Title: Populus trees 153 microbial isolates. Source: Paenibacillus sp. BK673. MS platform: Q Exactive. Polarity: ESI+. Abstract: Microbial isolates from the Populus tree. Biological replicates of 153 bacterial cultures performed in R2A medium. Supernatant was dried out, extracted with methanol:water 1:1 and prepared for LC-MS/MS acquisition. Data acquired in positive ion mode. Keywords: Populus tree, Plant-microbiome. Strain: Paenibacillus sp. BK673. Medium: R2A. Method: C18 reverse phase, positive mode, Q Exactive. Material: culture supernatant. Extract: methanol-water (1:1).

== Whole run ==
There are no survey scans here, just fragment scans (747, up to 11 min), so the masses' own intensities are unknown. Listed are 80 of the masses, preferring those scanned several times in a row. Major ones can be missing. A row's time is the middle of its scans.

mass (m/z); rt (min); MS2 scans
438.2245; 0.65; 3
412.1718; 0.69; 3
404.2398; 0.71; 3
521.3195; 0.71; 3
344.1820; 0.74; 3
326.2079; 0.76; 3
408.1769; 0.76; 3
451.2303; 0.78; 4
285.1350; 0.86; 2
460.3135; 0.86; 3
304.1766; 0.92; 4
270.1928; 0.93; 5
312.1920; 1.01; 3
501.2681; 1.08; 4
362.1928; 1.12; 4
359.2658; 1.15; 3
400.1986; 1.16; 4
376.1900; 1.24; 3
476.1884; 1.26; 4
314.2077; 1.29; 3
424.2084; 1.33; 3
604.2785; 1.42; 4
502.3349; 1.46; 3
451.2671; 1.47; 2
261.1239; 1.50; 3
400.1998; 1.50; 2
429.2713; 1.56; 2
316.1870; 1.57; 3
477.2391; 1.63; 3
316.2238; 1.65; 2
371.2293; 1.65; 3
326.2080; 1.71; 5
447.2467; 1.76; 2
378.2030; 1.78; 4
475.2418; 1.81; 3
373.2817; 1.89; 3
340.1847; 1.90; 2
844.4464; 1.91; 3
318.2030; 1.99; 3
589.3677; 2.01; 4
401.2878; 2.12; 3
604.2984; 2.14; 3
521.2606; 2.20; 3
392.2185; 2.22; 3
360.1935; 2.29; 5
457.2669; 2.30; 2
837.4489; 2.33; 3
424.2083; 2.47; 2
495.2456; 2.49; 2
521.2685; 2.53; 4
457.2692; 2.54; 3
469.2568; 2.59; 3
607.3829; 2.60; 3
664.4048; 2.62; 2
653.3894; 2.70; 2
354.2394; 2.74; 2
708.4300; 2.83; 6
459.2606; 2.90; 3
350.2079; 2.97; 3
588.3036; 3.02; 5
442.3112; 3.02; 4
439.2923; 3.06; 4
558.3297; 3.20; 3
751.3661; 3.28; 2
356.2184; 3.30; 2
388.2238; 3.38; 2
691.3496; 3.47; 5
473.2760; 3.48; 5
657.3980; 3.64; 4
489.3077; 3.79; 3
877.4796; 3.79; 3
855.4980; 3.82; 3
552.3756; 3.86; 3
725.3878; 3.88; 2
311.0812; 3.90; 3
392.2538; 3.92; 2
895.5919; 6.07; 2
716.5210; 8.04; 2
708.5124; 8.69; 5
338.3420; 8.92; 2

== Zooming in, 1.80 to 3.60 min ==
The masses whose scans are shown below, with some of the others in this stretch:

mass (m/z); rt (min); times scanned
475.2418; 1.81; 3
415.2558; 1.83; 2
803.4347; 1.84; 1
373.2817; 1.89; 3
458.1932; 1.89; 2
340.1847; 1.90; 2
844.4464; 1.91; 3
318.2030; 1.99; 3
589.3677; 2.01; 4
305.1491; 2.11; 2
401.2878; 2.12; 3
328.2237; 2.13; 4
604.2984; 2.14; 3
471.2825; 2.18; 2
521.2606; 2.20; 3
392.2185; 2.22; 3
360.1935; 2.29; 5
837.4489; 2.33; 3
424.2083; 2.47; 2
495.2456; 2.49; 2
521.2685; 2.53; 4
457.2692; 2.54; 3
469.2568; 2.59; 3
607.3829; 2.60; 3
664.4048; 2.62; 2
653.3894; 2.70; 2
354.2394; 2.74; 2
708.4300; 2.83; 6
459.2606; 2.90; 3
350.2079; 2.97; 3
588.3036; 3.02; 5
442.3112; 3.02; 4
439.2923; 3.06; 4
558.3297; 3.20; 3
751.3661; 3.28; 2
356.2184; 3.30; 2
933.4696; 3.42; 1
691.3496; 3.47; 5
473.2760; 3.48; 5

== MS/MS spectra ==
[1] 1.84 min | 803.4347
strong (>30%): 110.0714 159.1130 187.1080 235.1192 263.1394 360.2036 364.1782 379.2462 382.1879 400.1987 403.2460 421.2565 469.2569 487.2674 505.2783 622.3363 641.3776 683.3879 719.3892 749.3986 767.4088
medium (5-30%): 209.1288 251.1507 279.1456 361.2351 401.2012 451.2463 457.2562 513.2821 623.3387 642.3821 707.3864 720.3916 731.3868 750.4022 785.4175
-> Small ions: 159.1130 C7H15N2O2+, 110.0714 C5H8N3+. Possible markers: 110.0714 (histidine immonium).

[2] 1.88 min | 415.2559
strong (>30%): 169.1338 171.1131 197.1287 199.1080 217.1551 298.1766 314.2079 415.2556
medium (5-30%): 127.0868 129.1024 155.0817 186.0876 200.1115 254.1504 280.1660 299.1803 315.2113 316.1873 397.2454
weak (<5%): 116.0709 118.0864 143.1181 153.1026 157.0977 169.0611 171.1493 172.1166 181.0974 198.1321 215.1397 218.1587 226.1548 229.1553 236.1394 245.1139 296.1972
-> Likely formula C19H34N4O6 ([M+H]+, ion C19H35N4O6+). Estimated probability 0.99. Likely class: Polypeptides.
Structure candidates for C19H34N4O6 [M+H]+, most likely first:
0.18 CC(C)C(NC(=O)C(NC(=O)C1CCCN1C(=O)C(N)C(C)O)C(C)C)C(=O)O (in silico)
0.82 none of these
Peaks:
415.2556 C19H35N4O6+ precursor
397.2454 C19H33N4O5+ loss of H2O
316.1873 C14H26N3O5+ loss of C5H9NO
314.2079 C15H28N3O4+
298.1766 C14H24N3O4+
280.1660 C14H22N3O3+
254.1504 C12H20N3O3+
245.1139 C10H17N2O5+
229.1553 C11H21N2O3+
217.1551 C10H21N2O3+
215.1397 C10H19N2O3+
199.1080 C9H15N2O3+
197.1287 C10H17N2O2+
186.0876 C7H12N3O3+
171.1493 C9H19N2O+
171.1131 C8H15N2O2+
169.1338 C9H17N2O+
155.0817 C7H11N2O2+
153.1026 C8H13N2O+
127.0868 C6H11N2O+
116.0709 C5H10NO2+

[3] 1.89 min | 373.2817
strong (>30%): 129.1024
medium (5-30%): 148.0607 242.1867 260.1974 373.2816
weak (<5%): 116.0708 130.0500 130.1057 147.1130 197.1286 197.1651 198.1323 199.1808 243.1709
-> Ion formula C18H37N4O4+; adduct and structure open. Estimated probability 1.00. Likely class: Polypeptides.
Peaks:
373.2816 C18H37N4O4+ precursor
260.1974 C12H26N3O3+
242.1867 C12H24N3O2+
197.1651 C11H21N2O+
148.0607 C5H10NO4+

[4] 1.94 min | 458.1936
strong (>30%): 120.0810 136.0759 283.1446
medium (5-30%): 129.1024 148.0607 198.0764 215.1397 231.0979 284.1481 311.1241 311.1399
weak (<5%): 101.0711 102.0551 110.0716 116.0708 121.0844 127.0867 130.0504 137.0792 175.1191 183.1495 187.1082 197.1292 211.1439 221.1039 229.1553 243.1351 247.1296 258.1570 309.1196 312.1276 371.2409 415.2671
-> Likely formula C23H27N3O7 ([M+H]+, ion C23H28N3O7+). Estimated probability 0.99.
Structure candidates for C23H27N3O7 [M+H]+, most likely first:
0.47 Phe-Tyr-Glu, NC(Cc1ccccc1)C(=O)NC(Cc1ccc(O)cc1)C(=O)NC(CCC(=O)O)C(=O)O
0.04 Tyr-Phe-Glu, NC(Cc1ccc(O)cc1)C(=O)NC(Cc1ccccc1)C(=O)NC(CCC(=O)O)C(=O)O
0.49 none of these
Peaks:
311.1399 C18H19N2O3+
311.1241 C14H19N2O6+
283.1446 C17H19N2O2+
231.0979 C9H15N2O5+
215.1397 C10H19N2O3+
198.0764 C9H12NO4+
183.1495 C10H19N2O+
148.0607 C5H10NO4+
136.0759 C8H10NO+
120.0810 C8H10N+

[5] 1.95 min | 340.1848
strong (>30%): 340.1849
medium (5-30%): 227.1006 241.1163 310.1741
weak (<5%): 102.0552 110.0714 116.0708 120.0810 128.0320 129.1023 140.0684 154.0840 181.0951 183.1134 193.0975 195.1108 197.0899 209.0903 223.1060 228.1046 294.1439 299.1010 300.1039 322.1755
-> Likely formula C14H27N3O5 ([M+Na]+, ion C14H27N3NaO5+). Estimated probability 0.99.
Peaks:
340.1849 C14H27N3NaO5+ precursor
310.1741 C13H25N3NaO4+ loss of CH2O
241.1163 C9H18N2NaO4+ loss of C5H9NO
227.1006 C8H16N2NaO4+
209.0903 C8H14N2NaO3+
197.0899 C7H14N2NaO3+
181.0951 C7H14N2NaO2+
154.0840 C6H13NNaO2+
128.0320 C3H7NNaO3+
120.0810 C8H10N+
110.0714 C5H8N3+

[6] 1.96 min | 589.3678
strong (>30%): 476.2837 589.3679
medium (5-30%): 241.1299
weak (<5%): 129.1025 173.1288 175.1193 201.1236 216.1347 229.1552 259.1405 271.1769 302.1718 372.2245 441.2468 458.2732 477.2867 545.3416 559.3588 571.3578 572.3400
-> Likely formula C25H48N8O8 ([M+H]+, ion C25H49N8O8+). Estimated probability 0.98.
Peaks:
589.3679 C25H49N8O8+ precursor
572.3400 C25H46N7O8+ loss of NH3
476.2837 C19H38N7O7+
458.2732 C19H36N7O6+
372.2245 C16H30N5O5+
271.1769 C12H23N4O3+
241.1299 C10H17N4O3+
201.1236 C9H17N2O3+
173.1288 C8H17N2O2+

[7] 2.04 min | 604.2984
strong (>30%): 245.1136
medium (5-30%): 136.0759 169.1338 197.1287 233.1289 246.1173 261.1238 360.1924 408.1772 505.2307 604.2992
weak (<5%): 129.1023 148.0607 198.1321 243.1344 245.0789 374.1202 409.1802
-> Likely formula C29H41N5O9 ([M+H]+, ion C29H42N5O9+). Estimated probability 1.00.
Structure candidates for C29H41N5O9 [M+H]+, most likely first:
0.22 CC(C)C(N)C(=O)N1CCCC1C(=O)NC(Cc1ccc(O)cc1)C(=O)N1CCCC1C(=O)NC(CCC(=O)O)C(=O)O (in silico)
0.78 none of these
Peaks:
604.2992 C29H42N5O9+ precursor
505.2307 C24H33N4O8+ loss of C5H9NO
408.1772 C19H26N3O7+
374.1202 C14H20N3O9+
360.1924 C19H26N3O4+
261.1238 C14H17N2O3+
245.1136 C10H17N2O5+
243.1344 C11H19N2O4+
233.1289 C13H17N2O2+
197.1287 C10H17N2O2+
169.1338 C9H17N2O+
136.0759 C8H10NO+

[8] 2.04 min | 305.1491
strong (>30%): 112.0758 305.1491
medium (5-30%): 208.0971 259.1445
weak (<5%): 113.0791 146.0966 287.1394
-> Likely formula C16H20N2O4 ([M+H]+, ion C16H21N2O4+). Estimated probability 0.97. Likely class: Carboxylic acids and derivatives.
Structure candidates for C16H20N2O4 [M+H]+, most likely first:
0.23 CC(=O)N1CCCC1C(=O)NC(Cc1ccccc1)C(=O)O
0.04 CC(=O)NC(Cc1ccccc1)C(=O)N1CCCC1C(=O)O
0.73 none of these
Peaks:
305.1491 C16H21N2O4+ precursor
259.1445 C15H19N2O2+ loss of CH2O2
208.0971 C11H14NO3+ loss of C5H7NO
112.0758 C6H10NO+

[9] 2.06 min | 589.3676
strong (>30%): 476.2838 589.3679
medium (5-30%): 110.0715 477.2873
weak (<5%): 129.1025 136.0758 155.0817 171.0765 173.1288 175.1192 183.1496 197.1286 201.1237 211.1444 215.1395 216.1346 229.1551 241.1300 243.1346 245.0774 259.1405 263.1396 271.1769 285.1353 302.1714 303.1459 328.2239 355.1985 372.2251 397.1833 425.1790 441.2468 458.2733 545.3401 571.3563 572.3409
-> Likely formula C25H48N8O8 ([M+H]+, ion C25H49N8O8+). Estimated probability 0.96.
Peaks:
589.3679 C25H49N8O8+ precursor
572.3409 C25H46N7O8+ loss of NH3
476.2838 C19H38N7O7+
458.2733 C19H36N7O6+
372.2251 C16H30N5O5+
328.2239 C16H30N3O4+
303.1459 C15H19N4O3+
271.1769 C12H23N4O3+
263.1396 C14H19N2O3+
241.1300 C10H17N4O3+
229.1551 C11H21N2O3+
215.1395 C10H19N2O3+
201.1237 C9H17N2O3+
197.1286 C10H17N2O2+
173.1288 C8H17N2O2+
110.0715 C5H8N3+

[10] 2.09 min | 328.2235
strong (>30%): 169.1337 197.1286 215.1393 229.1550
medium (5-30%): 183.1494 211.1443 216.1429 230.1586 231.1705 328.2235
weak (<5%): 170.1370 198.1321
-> Ion formula C16H30N3O4+; adduct and structure open. Estimated probability 1.00.
Peaks:
328.2235 C16H30N3O4+ precursor
231.1705 C11H23N2O3+ loss of C5H7NO
229.1550 C11H21N2O3+ loss of C5H9NO
215.1393 C10H19N2O3+
211.1443 C11H19N2O2+
197.1286 C10H17N2O2+
183.1494 C10H19N2O+
169.1337 C9H17N2O+

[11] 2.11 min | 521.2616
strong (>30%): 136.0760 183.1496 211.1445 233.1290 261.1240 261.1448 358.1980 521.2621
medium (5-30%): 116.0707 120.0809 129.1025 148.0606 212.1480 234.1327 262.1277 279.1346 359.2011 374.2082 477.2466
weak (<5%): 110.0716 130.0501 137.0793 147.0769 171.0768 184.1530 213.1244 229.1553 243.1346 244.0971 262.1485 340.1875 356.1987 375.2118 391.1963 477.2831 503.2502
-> Likely formula C25H36N4O8 ([M+H]+, ion C25H37N4O8+). Estimated probability 1.00. Likely class: Polypeptides.
Peaks:
521.2621 C25H37N4O8+ precursor
374.2082 C20H28N3O4+
358.1980 C16H28N3O6+
340.1875 C16H26N3O5+
279.1346 C14H19N2O4+
261.1448 C11H21N2O5+
261.1240 C14H17N2O3+
233.1290 C13H17N2O2+
229.1553 C11H21N2O3+
213.1244 C10H17N2O3+
211.1445 C11H19N2O2+
183.1496 C10H19N2O+
148.0606 C5H10NO4+
136.0760 C8H10NO+
120.0809 C8H10N+
116.0707 C5H10NO2+
110.0716 C5H8N3+

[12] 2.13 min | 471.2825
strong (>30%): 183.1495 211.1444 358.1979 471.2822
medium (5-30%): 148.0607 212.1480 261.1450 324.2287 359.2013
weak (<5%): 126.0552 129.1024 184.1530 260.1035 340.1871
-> Likely formula C22H38N4O7 ([M+H]+, ion C22H39N4O7+). Estimated probability 1.00. Likely class: Polypeptides.
Peaks:
471.2822 C22H39N4O7+ precursor
358.1979 C16H28N3O6+
324.2287 C17H30N3O3+
261.1450 C11H21N2O5+
211.1444 C11H19N2O2+
183.1495 C10H19N2O+
148.0607 C5H10NO4+

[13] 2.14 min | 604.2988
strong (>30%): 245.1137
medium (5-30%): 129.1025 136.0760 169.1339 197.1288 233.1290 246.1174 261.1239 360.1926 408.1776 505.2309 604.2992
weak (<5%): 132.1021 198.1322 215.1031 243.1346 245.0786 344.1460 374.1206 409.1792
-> Likely formula C29H41N5O9 ([M+H]+, ion C29H42N5O9+). Estimated probability 0.99.
Structure candidates for C29H41N5O9 [M+H]+, most likely first:
0.22 CC(C)C(N)C(=O)N1CCCC1C(=O)NC(Cc1ccc(O)cc1)C(=O)N1CCCC1C(=O)NC(CCC(=O)O)C(=O)O (in silico)
0.78 none of these
Peaks:
604.2992 C29H42N5O9+ precursor
505.2309 C24H33N4O8+ loss of C5H9NO
408.1776 C19H26N3O7+
360.1926 C19H26N3O4+
261.1239 C14H17N2O3+
245.1137 C10H17N2O5+
233.1290 C13H17N2O2+
215.1031 C9H15N2O4+
197.1288 C10H17N2O2+
169.1339 C9H17N2O+
136.0760 C8H10NO+

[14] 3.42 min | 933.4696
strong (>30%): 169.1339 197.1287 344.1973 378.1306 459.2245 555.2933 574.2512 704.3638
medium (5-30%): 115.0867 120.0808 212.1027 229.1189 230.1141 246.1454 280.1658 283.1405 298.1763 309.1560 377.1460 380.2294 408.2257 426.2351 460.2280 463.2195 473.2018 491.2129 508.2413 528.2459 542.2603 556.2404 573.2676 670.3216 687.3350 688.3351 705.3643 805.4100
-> Small ions: 169.1339 C9H17N2O+, 120.0808 C8H10N+, 115.0867 C5H11N2O+. Possible markers: 120.0808 (phenylalanine immonium).

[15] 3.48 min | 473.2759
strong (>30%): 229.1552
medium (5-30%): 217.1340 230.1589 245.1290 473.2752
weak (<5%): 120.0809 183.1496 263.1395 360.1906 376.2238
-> Likely formula C25H36N4O5 ([M+H]+, ion C25H37N4O5+). Estimated probability 1.00. Likely class: Polypeptides.
Structure candidates for C25H36N4O5 [M+H]+, most likely first:
0.19 CCC(C)C(NC(=O)C1CCCN1C(=O)C(Cc1ccccc1)NC(=O)C1CCCN1)C(=O)O (in silico)
0.03 CC(C)CC(NC(=O)C1CCCN1C(=O)C(Cc1ccccc1)NC(=O)C1CCCN1)C(=O)O (in silico)
0.78 none of these
Peaks:
473.2752 C25H37N4O5+ precursor
245.1290 C14H17N2O2+
229.1552 C11H21N2O3+
217.1340 C13H17N2O+

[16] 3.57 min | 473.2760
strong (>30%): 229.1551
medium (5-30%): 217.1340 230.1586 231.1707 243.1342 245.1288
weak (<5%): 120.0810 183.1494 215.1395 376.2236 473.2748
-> Likely formula C25H36N4O5 ([M+H]+, ion C25H37N4O5+). Estimated probability 0.98. Likely class: Polypeptides.
Structure candidates for C25H36N4O5 [M+H]+, most likely first:
0.19 CCC(C)C(NC(=O)C1CCCN1C(=O)C(Cc1ccccc1)NC(=O)C1CCCN1)C(=O)O (in silico)
0.03 CC(C)CC(NC(=O)C1CCCN1C(=O)C(Cc1ccccc1)NC(=O)C1CCCN1)C(=O)O (in silico)
0.78 none of these
Peaks:
473.2748 C25H37N4O5+ precursor
245.1288 C14H17N2O2+
243.1342 C11H19N2O4+
231.1707 C11H23N2O3+
229.1551 C11H21N2O3+
217.1340 C13H17N2O+
215.1395 C10H19N2O3+

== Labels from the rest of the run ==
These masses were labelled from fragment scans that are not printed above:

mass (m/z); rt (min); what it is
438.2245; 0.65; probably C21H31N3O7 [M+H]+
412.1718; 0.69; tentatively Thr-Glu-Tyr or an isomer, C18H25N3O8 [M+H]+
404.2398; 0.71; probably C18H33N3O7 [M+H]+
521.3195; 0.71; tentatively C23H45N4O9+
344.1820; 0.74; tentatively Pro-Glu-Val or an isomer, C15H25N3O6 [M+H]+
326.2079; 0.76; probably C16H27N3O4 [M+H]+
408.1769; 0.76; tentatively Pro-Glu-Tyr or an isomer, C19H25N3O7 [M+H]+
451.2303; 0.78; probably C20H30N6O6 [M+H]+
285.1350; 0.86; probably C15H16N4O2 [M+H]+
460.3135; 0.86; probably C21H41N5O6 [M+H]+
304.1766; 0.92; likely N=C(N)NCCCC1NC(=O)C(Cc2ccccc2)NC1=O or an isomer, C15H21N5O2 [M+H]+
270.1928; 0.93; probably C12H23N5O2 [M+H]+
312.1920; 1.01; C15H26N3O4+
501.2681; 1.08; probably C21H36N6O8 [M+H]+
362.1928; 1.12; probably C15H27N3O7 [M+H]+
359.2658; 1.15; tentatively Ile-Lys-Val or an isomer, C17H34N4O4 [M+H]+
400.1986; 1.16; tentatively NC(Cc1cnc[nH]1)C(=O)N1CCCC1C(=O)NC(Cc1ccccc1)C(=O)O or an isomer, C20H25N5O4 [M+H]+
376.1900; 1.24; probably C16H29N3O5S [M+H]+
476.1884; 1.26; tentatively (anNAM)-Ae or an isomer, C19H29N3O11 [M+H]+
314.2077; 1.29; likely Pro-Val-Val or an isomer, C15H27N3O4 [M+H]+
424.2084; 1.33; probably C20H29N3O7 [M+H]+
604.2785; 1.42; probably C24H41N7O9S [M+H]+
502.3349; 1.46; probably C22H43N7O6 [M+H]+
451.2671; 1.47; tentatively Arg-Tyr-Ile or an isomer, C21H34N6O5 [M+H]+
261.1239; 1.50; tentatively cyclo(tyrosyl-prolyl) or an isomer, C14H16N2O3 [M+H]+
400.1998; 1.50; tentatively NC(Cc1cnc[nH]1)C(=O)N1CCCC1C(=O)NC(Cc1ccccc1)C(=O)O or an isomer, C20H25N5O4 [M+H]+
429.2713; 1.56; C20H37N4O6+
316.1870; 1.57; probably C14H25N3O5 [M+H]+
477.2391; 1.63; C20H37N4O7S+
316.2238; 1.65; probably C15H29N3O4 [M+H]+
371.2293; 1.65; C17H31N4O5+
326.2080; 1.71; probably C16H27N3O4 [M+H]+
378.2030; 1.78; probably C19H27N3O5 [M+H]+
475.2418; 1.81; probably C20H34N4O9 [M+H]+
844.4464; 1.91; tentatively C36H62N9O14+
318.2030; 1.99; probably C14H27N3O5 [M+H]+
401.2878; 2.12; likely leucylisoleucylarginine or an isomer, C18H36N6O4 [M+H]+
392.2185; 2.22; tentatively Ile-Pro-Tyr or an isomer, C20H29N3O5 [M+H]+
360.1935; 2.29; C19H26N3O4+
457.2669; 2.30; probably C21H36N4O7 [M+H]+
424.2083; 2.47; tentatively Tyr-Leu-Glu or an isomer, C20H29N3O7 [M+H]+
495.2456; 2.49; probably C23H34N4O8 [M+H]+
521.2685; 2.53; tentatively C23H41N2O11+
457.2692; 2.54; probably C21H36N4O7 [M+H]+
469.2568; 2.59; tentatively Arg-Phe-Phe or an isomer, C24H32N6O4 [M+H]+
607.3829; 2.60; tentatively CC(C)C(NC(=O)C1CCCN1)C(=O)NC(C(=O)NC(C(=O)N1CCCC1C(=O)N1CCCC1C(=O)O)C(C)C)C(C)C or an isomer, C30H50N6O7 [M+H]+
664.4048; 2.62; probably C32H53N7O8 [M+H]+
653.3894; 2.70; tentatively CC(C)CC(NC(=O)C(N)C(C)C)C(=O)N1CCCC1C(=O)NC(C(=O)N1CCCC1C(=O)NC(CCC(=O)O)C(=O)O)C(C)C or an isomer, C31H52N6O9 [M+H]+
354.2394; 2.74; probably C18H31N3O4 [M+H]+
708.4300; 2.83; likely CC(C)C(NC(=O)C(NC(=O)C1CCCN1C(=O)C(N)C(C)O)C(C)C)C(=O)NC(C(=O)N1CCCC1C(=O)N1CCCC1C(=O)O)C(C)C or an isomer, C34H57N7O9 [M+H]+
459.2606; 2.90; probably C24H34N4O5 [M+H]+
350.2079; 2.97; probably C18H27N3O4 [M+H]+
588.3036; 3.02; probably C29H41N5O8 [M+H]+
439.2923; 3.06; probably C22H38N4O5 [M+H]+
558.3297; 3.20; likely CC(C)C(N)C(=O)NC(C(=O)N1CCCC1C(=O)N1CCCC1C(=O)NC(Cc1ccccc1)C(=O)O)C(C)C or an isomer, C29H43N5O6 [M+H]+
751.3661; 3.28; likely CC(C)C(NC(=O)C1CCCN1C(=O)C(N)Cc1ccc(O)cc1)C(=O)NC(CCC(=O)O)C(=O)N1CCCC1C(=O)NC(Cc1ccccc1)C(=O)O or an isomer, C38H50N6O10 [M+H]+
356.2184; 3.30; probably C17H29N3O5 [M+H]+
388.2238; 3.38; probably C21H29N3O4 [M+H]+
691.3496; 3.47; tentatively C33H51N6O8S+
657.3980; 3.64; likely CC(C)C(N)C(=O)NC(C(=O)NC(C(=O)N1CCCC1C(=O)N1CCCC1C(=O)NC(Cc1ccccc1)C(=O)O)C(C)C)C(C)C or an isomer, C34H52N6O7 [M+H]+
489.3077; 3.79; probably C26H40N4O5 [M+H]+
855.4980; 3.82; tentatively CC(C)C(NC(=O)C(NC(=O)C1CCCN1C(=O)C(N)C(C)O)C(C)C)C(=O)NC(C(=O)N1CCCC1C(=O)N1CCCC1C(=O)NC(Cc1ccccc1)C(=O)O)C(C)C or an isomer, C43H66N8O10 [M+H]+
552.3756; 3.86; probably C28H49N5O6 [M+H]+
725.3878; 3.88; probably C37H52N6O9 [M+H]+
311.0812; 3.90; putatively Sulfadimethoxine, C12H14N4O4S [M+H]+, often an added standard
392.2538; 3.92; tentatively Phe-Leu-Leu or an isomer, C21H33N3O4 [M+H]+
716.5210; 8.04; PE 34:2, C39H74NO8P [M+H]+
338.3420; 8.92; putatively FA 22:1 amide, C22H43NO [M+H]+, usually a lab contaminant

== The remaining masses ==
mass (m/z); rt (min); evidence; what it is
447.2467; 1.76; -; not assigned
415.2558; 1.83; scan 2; probably C19H34N4O6 [M+H]+
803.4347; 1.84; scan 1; not assigned
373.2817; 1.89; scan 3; C18H37N4O4+
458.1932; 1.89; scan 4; probably C23H27N3O7 [M+H]+
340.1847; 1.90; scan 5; probably C14H27N3O5 [M+Na]+
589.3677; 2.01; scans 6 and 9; probably C25H48N8O8 [M+H]+
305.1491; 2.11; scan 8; probably C16H20N2O4 [M+H]+
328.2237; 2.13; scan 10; C16H30N3O4+
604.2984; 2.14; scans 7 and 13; probably C29H41N5O9 [M+H]+
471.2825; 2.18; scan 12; probably C22H38N4O7 [M+H]+
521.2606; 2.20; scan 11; probably C25H36N4O8 [M+H]+
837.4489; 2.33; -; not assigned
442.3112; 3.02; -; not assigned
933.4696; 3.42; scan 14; not assigned
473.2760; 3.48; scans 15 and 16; probably C25H36N4O5 [M+H]+
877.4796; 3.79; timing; probably [M+Na]+ of the molecule that gives 855.4980 (C43H66N8O10)
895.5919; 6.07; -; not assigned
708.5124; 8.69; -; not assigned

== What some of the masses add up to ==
- At 3.82 min, 2 masses probably come from one molecule, tentatively CC(C)C(NC(=O)C(NC(=O)C1CCCN1C(=O)C(N)C(C)O)C(C)C)C(=O)NC(C(=O)N1CCCC1C(=O)N1CCCC1C(=O)NC(Cc1ccccc1)C(=O)O)C(C)C or an isomer (C43H66N8O10): 855.4980 [M+H]+ and 877.4796 [M+Na]+.